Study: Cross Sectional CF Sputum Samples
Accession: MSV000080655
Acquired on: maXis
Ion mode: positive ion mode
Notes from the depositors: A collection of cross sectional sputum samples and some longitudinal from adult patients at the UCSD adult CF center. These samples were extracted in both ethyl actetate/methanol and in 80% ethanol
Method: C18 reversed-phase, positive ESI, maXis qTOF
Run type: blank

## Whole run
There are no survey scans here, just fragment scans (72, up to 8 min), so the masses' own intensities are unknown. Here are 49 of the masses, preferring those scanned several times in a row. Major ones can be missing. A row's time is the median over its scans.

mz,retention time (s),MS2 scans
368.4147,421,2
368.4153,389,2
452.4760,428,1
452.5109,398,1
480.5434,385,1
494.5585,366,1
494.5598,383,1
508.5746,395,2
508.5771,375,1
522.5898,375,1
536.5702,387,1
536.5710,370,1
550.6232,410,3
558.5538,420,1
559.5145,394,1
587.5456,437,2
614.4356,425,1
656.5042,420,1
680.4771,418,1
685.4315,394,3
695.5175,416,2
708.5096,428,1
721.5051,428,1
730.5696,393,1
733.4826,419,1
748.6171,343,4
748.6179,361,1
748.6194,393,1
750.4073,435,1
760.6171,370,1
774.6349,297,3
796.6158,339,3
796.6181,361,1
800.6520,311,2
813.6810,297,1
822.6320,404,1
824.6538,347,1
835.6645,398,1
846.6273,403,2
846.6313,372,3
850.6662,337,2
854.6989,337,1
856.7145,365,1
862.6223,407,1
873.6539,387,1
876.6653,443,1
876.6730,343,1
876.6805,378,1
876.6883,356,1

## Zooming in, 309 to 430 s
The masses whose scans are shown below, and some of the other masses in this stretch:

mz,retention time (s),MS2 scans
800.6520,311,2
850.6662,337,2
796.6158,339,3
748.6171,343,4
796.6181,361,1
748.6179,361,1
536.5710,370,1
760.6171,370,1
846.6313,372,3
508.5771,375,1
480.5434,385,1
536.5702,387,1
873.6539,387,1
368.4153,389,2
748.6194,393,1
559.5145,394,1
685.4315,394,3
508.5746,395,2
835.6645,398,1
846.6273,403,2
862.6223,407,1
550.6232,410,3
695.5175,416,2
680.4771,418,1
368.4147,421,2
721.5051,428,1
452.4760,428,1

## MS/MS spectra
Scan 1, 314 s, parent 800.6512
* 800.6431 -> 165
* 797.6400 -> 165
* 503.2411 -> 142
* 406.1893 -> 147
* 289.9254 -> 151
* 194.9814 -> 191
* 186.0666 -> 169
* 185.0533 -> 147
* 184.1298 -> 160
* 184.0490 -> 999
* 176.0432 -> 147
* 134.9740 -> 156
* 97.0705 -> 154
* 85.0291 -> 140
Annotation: Unknown.

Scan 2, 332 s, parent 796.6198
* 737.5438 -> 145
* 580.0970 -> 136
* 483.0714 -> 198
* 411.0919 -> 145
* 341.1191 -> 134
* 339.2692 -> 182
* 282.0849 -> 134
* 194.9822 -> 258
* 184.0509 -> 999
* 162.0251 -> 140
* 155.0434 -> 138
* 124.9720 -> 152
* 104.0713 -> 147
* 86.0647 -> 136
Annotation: Losses from the precursor: C3H9N to 737.5438.

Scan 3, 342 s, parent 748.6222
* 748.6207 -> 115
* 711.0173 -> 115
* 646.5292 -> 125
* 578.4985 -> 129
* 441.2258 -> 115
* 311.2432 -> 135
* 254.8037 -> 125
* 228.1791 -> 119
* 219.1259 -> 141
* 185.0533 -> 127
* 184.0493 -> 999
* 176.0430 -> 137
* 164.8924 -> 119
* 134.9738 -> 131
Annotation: A weak lead: PC O-34:0, C42H86NO7P, [M+H]+.

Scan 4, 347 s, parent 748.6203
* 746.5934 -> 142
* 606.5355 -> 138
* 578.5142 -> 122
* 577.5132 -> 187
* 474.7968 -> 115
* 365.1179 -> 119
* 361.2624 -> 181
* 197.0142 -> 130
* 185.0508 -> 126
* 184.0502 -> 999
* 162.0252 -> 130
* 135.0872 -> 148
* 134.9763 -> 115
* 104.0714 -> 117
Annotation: A weak lead: PC O-34:0, C42H86NO7P, [M+H]+.

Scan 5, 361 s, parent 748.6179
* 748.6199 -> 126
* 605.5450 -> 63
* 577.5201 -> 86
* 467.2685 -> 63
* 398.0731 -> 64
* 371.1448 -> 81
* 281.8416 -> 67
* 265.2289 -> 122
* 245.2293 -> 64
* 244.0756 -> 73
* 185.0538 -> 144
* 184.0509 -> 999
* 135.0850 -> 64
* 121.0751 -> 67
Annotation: A weak lead: PC O-34:0, C42H86NO7P, [M+H]+. (p = 0.58)

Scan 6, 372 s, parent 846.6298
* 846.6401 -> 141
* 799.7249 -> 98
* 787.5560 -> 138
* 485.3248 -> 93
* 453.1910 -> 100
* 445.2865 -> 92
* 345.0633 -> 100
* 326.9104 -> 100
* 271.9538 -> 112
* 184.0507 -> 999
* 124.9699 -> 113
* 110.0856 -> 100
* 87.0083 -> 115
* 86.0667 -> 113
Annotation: Losses from the precursor: C3H9N to 787.5560.

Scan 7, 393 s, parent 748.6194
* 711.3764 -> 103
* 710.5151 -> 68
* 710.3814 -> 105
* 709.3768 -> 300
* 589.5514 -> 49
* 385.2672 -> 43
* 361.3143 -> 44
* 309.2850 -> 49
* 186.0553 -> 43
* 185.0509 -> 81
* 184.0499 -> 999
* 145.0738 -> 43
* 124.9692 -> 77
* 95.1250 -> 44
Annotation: Ion formula probably C42H87NO7P+. (p = 0.78).
Peak assignments:
589.5514: C39H73O3+

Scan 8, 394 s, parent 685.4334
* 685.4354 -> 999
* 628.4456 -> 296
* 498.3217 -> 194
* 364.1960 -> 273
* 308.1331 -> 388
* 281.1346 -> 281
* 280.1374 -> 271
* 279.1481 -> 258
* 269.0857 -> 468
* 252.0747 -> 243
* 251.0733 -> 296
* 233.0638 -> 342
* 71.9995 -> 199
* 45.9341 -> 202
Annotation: Ion formula probably C42H63NaO4P+. Another ion of the same compound would help confirm this.

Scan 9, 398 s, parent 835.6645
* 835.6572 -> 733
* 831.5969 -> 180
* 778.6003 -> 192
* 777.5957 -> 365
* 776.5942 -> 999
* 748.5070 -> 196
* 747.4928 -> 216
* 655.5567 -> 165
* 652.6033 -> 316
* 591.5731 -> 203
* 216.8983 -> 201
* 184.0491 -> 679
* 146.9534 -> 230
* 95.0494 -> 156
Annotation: Losses from the precursor: C3H9N to 776.5942.

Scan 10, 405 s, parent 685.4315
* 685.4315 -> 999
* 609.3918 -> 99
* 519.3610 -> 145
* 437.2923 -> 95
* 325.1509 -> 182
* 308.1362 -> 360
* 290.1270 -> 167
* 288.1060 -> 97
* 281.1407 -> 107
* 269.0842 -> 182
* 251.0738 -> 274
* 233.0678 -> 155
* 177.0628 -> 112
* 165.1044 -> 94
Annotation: Ion formula probably C42H63NaO4P+. Another ion of the same compound would help confirm this.

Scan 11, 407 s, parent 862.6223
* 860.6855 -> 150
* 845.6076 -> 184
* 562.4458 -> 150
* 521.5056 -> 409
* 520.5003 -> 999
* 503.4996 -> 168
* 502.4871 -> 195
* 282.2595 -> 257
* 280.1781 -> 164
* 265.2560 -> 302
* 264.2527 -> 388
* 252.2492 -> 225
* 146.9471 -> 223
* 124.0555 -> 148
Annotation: Ion formula C46H88NO13+; adduct and structure open. This scan alone may not settle the call.

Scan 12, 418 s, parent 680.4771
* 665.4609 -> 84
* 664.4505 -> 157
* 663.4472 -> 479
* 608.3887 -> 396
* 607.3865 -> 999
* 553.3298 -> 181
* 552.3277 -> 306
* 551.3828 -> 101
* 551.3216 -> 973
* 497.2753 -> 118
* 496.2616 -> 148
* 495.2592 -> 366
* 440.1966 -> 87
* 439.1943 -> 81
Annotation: Ion formula probably C42H67NO4P+.

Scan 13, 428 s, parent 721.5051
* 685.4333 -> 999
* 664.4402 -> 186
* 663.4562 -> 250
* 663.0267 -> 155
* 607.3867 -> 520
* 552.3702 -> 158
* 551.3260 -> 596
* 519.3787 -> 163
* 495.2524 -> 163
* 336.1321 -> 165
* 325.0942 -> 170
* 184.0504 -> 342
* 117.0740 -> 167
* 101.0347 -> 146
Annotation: Ion formula probably C44H70N2O4P+. Another ion of the same compound would help confirm this.

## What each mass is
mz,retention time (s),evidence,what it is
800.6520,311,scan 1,unknown
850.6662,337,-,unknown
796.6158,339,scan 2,unknown
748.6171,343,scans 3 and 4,"tentatively PC O-34:0, C42H86NO7P [M+H]+"
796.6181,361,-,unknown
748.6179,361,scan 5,"tentatively PC O-34:0, C42H86NO7P [M+H]+"
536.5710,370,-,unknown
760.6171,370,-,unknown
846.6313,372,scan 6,unknown
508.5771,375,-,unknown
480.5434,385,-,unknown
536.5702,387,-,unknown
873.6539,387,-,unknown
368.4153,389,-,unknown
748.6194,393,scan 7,tentatively C42H87NO7P+
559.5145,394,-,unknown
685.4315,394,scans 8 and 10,tentatively C42H63NaO4P+
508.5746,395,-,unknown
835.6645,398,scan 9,unknown
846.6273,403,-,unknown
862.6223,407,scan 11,probably C46H88NO13+
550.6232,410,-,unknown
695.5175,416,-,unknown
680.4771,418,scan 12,tentatively C42H67NO4P+
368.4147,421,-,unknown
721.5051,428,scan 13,tentatively C44H70N2O4P+
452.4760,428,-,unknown